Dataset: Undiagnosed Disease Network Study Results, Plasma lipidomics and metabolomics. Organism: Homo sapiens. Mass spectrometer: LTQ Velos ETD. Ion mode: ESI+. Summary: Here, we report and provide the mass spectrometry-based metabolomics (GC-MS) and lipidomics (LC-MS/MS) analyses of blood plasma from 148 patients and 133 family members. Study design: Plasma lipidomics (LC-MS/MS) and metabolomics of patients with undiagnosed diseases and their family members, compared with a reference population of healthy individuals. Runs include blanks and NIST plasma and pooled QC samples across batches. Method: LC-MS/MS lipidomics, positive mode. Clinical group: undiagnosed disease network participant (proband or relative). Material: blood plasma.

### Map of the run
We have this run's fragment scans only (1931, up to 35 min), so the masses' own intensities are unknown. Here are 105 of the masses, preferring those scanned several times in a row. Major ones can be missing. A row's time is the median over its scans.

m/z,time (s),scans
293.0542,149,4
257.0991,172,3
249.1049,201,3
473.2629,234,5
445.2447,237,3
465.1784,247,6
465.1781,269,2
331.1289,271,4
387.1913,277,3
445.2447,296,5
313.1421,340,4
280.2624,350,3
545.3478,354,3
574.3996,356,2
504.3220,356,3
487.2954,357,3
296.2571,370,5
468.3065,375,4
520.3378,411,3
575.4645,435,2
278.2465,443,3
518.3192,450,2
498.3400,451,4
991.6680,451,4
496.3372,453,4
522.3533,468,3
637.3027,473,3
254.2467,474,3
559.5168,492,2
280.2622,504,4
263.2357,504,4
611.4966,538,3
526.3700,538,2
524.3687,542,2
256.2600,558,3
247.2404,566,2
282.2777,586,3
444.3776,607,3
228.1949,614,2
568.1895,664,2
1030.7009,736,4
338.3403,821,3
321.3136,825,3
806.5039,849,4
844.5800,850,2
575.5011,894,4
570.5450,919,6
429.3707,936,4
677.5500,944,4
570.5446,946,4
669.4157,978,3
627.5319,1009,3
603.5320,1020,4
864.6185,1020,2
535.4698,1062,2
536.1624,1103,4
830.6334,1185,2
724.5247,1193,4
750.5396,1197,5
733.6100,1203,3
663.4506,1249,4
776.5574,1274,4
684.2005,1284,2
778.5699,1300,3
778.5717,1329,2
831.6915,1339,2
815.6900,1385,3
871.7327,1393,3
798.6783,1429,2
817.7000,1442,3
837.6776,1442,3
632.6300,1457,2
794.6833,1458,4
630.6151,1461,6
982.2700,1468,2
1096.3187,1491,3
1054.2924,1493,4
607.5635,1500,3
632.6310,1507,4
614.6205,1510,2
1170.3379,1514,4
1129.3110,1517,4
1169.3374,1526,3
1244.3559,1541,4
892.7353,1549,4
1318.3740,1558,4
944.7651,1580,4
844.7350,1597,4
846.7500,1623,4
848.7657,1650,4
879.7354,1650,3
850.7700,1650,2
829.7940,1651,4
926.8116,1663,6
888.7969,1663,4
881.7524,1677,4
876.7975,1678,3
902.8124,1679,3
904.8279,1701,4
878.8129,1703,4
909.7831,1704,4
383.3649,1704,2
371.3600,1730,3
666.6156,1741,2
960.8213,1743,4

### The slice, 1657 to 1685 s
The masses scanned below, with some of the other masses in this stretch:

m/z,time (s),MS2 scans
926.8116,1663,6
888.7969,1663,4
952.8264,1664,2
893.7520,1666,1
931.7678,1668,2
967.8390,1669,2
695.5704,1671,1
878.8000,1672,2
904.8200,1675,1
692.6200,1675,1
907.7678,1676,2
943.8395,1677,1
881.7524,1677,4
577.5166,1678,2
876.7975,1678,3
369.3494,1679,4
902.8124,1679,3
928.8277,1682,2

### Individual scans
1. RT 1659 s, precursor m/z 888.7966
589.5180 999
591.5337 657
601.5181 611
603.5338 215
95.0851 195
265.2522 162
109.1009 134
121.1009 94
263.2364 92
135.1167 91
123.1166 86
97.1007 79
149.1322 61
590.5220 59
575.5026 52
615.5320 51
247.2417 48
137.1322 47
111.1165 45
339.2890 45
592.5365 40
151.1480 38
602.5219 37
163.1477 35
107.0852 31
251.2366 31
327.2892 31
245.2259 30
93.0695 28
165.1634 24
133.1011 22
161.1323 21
Lipid: TG 53:3 (C56H102O6, [M+NH4]+).
Fragment ions: 615.5320 C40H71O4+ | 603.5338 C39H71O4+ | 601.5181 C39H69O4+ | 591.5337 C38H71O4+ | 589.5180 C38H69O4+ | 575.5026 C37H67O4+ | 339.2890 C21H39O3+ | 265.2522 C18H33O+ | 263.2364 C18H31O+ | 247.2417 C18H31+ | 149.1322 C11H17+ | 137.1322 C10H17+ | 135.1167 C10H15+ | 123.1166 C9H15+ | 121.1009 C9H13+ | 111.1165 C8H15+ | 109.1009 C8H13+ | 97.1007 C7H13+ | 95.0851 C7H11+

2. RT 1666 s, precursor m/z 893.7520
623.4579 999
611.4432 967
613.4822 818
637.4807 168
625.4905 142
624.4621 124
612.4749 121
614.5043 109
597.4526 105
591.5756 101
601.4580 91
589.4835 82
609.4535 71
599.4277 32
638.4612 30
Appears at about the same time as scan 1, and the two masses fit one molecule, C56H102O6, as [M+NH4]+ there and [M+Na]+ here. The ion is then C56H102NaO6+.

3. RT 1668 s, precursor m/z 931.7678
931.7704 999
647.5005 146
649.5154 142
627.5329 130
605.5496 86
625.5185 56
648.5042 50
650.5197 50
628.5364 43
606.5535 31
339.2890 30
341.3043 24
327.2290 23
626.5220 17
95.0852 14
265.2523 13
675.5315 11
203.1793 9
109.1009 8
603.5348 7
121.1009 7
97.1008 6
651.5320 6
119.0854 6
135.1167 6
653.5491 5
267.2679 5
Likely formula C59H104O6 ([M+Na]+, ion C59H104NaO6+). (p = 0.97).
Fragment ions: 931.7704 C59H104NaO6+ (precursor) | 675.5315 C43H72NaO4+ | 647.5005 C41H68NaO4+ | 625.5185 C41H69O4+ | 605.5496 C39H73O4+ | 603.5348 C39H71O4+ | 341.3043 C21H41O3+ | 339.2890 C21H39O3+ | 327.2290 C20H32NaO2+ | 265.2523 C18H33O+ | 203.1793 C15H23+ | 121.1009 C9H13+ | 119.0854 C9H11+ | 109.1009 C8H13+ | 97.1008 C7H13+ | 95.0852 C7H11+

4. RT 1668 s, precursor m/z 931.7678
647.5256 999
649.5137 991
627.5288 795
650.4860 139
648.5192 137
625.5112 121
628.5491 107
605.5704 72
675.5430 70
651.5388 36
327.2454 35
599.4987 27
Ion formula C59H104NaO6+; adduct and structure open. (p = 0.95). Likely class: Glycerolipids. A better scan would help confirm this.
Fragment ions: 650.4860 C40H67NaO5+• | 649.5137 C41H70NaO4+ | 627.5288 C39H72NaO4+

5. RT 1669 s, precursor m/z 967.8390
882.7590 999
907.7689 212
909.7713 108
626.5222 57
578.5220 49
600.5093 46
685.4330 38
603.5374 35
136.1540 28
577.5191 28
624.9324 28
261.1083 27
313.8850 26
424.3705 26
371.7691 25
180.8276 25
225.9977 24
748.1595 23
Best ion formula, uncertain: C61H111N2O6+. This ion alone may not settle the call.

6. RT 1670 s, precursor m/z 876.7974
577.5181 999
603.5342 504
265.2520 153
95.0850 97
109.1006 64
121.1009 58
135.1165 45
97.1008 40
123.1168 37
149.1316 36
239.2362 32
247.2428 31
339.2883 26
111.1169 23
triacylglycerol; TG 52:2; C55H102O6; [M+NH4]+.
Fragment ions: 603.5342 C39H71O4+ | 577.5181 C37H69O4+ | 265.2520 C18H33O+ | 135.1165 C10H15+ | 121.1009 C9H13+ | 109.1006 C8H13+ | 97.1008 C7H13+ | 95.0850 C7H11+

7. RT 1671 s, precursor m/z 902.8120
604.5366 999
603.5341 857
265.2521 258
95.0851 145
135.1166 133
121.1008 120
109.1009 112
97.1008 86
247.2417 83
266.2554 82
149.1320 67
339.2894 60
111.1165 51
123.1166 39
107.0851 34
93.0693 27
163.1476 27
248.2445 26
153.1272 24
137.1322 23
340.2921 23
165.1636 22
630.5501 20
Level 3: TG 54:3 | C57H104O6 | [M+NH4]+. Sum composition; the individual chains are not resolved.
Fragment ions: 603.5341 C39H71O4+ | 339.2894 C21H39O3+ | 265.2521 C18H33O+ | 247.2417 C18H31+ | 149.1320 C11H17+ | 135.1166 C10H15+ | 121.1008 C9H13+ | 111.1165 C8H15+ | 109.1009 C8H13+ | 97.1008 C7H13+ | 95.0851 C7H11+

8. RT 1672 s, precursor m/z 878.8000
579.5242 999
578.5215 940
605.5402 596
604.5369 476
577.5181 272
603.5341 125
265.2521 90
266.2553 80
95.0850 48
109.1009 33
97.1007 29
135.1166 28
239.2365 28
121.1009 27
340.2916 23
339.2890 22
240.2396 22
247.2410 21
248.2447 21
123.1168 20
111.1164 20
Best ion formula, uncertain: C55H106NO6+. The selected precursor is its M+2 isotope peak.

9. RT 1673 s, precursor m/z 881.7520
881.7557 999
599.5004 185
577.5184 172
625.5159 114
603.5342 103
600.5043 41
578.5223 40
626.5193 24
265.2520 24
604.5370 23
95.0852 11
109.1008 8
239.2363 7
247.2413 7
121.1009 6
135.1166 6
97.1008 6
Appears at about the same time as scan 6, and the two masses fit one molecule, C55H102O6, as [M+NH4]+ there and [M+Na]+ here. That would make the ion C55H102NaO6+.
Fragment ions: 881.7557 C55H102NaO6+ (precursor) | 625.5159 C39H70NaO4+ | 603.5342 C39H71O4+ | 577.5184 C37H69O4+ | 265.2520 C18H33O+ | 109.1008 C8H13+ | 95.0852 C7H11+

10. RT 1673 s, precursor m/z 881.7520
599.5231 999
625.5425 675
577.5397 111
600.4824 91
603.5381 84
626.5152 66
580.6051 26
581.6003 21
Elutes with scan 6, and together they fit one molecule, C55H102O6, as [M+NH4]+ there and [M+Na]+ here. So this ion is probably C55H102NaO6+.
Fragment ions: 599.5231 C36H71O6+

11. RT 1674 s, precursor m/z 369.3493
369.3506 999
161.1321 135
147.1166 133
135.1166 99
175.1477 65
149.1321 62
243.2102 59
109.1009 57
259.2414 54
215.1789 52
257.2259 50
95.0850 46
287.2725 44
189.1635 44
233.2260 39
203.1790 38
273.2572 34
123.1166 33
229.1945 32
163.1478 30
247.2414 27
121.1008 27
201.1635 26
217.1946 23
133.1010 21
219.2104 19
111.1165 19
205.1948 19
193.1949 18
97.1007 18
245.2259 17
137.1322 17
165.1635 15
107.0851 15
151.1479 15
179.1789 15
Ion formula C27H45+; adduct and structure open. (p = 1.00). Likely class: Steroids and steroid derivatives.
Fragment ions: 369.3506 C27H45+ (precursor) | 287.2725 C21H35+ (C6H10 lost) | 273.2572 C20H33+ (C7H12 lost) | 259.2414 C19H31+ | 257.2259 C19H29+ | 247.2414 C18H31+ | 245.2259 C18H29+ | 243.2102 C18H27+ | 233.2260 C17H29+ | 229.1945 C17H25+ | 219.2104 C16H27+ | 217.1946 C16H25+ | 215.1789 C16H23+ | 205.1948 C15H25+ | 203.1790 C15H23+ | 201.1635 C15H21+ | 193.1949 C14H25+ | 189.1635 C14H21+ | 179.1789 C13H23+ | 175.1477 C13H19+ | 165.1635 C12H21+ | 163.1478 C12H19+ | 161.1321 C12H17+ | 151.1479 C11H19+ | 149.1321 C11H17+ | 147.1166 C11H15+ | 137.1322 C10H17+ | 135.1166 C10H15+ | 133.1010 C10H13+ | 123.1166 C9H15+ | 121.1008 C9H13+ | 111.1165 C8H15+ | 109.1009 C8H13+ | 107.0851 C8H11+ | 97.1007 C7H13+ | 95.0850 C7H11+

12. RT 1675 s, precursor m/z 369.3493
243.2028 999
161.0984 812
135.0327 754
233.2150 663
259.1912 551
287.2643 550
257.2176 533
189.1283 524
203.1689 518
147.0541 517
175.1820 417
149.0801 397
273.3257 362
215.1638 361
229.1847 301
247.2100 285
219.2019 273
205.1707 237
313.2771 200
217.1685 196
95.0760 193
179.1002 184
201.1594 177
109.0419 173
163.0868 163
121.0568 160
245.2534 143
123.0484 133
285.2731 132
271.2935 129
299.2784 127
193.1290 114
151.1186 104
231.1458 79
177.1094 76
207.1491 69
Best ion formula, uncertain: C27H45+. A better scan would help confirm this. Much of the strong signal is not assigned to this ion.

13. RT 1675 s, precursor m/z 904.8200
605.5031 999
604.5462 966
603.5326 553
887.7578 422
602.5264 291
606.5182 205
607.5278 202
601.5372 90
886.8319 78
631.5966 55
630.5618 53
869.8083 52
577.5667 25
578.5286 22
Best ion formula, uncertain: C57H108NO6+. The selected precursor is its M+2 isotope peak.

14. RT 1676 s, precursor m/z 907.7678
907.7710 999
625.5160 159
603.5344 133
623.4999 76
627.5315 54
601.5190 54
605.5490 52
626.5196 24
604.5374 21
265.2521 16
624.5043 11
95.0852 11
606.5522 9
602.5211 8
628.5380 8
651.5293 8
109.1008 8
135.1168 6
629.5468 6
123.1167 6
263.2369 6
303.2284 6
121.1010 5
Appears at about the same time as scan 7, and together they fit one molecule, C57H104O6, as [M+NH4]+ there and [M+Na]+ here. That would make the ion C57H104NaO6+.
Fragment ions: 907.7710 C57H104NaO6+ (precursor) | 651.5293 C41H72NaO4+ | 623.4999 C39H68NaO4+ | 605.5490 C39H73O4+ | 603.5344 C39H71O4+ | 601.5190 C39H69O4+ | 265.2521 C18H33O+ | 135.1168 C10H15+ | 109.1008 C8H13+ | 95.0852 C7H11+

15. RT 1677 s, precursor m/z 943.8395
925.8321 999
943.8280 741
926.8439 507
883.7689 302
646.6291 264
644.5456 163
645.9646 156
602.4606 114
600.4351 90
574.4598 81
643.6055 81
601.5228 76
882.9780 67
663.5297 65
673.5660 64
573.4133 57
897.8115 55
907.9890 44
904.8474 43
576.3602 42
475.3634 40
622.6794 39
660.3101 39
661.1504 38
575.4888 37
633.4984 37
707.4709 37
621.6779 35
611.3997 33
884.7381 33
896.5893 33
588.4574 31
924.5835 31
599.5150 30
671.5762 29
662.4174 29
Best ion formula, uncertain: C59H111N2O6+. This ion alone may not settle the call.

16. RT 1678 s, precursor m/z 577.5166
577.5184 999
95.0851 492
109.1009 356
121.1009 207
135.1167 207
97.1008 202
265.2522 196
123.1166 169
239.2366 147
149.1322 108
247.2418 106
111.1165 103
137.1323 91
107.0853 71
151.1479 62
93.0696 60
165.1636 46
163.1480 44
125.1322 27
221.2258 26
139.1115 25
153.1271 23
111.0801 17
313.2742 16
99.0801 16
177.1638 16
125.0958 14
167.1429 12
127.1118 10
Ion formula C37H69O4+; adduct and structure open. (p = 1.00). Likely class: Glycerolipids.
Fragment ions: 577.5184 C37H69O4+ (precursor) | 265.2522 C18H33O+ | 247.2418 C18H31+ | 239.2366 C16H31O+ | 221.2258 C16H29+ | 165.1636 C12H21+ | 163.1480 C12H19+ | 153.1271 C10H17O+ | 151.1479 C11H19+ | 149.1322 C11H17+ | 139.1115 C9H15O+ | 137.1323 C10H17+ | 135.1167 C10H15+ | 125.1322 C9H17+ | 123.1166 C9H15+ | 121.1009 C9H13+ | 111.1165 C8H15+ | 109.1009 C8H13+ | 107.0853 C8H11+ | 97.1008 C7H13+ | 95.0851 C7H11+ | 93.0696 C7H9+

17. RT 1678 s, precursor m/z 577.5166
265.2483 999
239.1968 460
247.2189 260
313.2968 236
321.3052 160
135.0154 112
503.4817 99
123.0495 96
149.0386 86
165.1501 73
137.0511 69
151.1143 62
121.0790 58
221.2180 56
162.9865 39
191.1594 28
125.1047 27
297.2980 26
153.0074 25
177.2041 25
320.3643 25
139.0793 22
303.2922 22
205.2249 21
Ion formula C37H69O4+; adduct and structure open. A better scan would help confirm this. Much of the strong signal is not assigned to this ion.

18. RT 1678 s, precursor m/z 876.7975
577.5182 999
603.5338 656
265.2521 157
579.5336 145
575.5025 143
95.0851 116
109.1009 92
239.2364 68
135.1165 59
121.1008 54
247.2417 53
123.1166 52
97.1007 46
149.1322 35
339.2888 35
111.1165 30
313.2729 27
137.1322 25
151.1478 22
[M+NH4]+ of TG 52:2, C55H102O6 (rule-based lipid annotation).
Fragment ions: 603.5338 C39H71O4+ | 579.5336 C37H71O4+ | 577.5182 C37H69O4+ | 575.5025 C37H67O4+ | 265.2521 C18H33O+ | 247.2417 C18H31+ | 239.2364 C16H31O+ | 135.1165 C10H15+ | 123.1166 C9H15+ | 121.1008 C9H13+ | 109.1009 C8H13+ | 97.1007 C7H13+ | 95.0851 C7H11+

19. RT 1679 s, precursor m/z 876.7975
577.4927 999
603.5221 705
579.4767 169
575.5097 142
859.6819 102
Best ion formula, uncertain: C55H106NO6+. Much of the strong signal is not assigned to this ion.

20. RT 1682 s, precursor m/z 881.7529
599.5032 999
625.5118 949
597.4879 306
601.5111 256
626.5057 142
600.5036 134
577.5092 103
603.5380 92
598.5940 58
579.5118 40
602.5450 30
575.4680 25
Appears at about the same time as scan 6, and together they fit one molecule, C55H102O6, as [M+NH4]+ there and [M+Na]+ here. That would make the ion C55H102NaO6+.

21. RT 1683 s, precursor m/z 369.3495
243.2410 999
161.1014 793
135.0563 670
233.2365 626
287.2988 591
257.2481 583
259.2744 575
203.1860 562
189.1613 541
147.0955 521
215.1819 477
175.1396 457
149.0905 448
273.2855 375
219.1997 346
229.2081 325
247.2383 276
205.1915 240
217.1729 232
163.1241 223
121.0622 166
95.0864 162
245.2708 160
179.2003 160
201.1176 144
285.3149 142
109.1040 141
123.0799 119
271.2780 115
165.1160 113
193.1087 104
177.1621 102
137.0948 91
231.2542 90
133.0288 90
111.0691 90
Best ion formula, uncertain: C27H45+. A better scan would help confirm this. Much of the strong signal is not assigned to this ion.

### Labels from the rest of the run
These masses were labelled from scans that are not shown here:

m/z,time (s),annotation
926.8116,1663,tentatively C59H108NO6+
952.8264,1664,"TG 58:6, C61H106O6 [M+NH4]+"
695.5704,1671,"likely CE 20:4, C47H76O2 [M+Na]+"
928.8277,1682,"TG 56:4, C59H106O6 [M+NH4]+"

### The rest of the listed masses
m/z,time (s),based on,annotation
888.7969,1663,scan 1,"TG 53:3, C56H102O6 [M+NH4]+"
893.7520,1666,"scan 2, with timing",probably [M+Na]+ of the molecule that gives 888.7969 (TG 53:3)
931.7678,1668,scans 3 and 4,probably C59H104O6 [M+Na]+
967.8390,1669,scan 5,tentatively C61H111N2O6+
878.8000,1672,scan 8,perhaps an isotope peak of C55H106NO6+
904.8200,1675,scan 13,perhaps an isotope peak of C57H108NO6+
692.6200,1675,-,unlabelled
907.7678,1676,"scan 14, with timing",probably [M+Na]+ of the molecule that gives 902.8124 (TG 54:3)
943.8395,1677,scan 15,tentatively C59H111N2O6+
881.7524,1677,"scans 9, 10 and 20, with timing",probably [M+Na]+ of the molecule that gives 876.7975 (TG 52:2)
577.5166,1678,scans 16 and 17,C37H69O4+
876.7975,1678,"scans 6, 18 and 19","TG 52:2, C55H102O6 [M+NH4]+"
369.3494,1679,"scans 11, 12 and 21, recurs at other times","C27H45+ (perhaps background, or a peak's tail)"
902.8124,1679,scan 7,"TG 54:3, C57H104O6 [M+NH4]+"

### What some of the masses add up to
- At 1663 s, 2 masses probably come from one molecule, TG 53:3 (C56H102O6): 888.7969 [M+NH4]+ and 893.7520 [M+Na]+.
- At 1678 s, 2 masses probably come from one molecule, TG 52:2 (C55H102O6): 876.7975 [M+NH4]+ and 881.7524 [M+Na]+.
- At 1679 s, 2 masses probably come from one molecule, TG 54:3 (C57H104O6): 902.8124 [M+NH4]+ and 907.7678 [M+Na]+.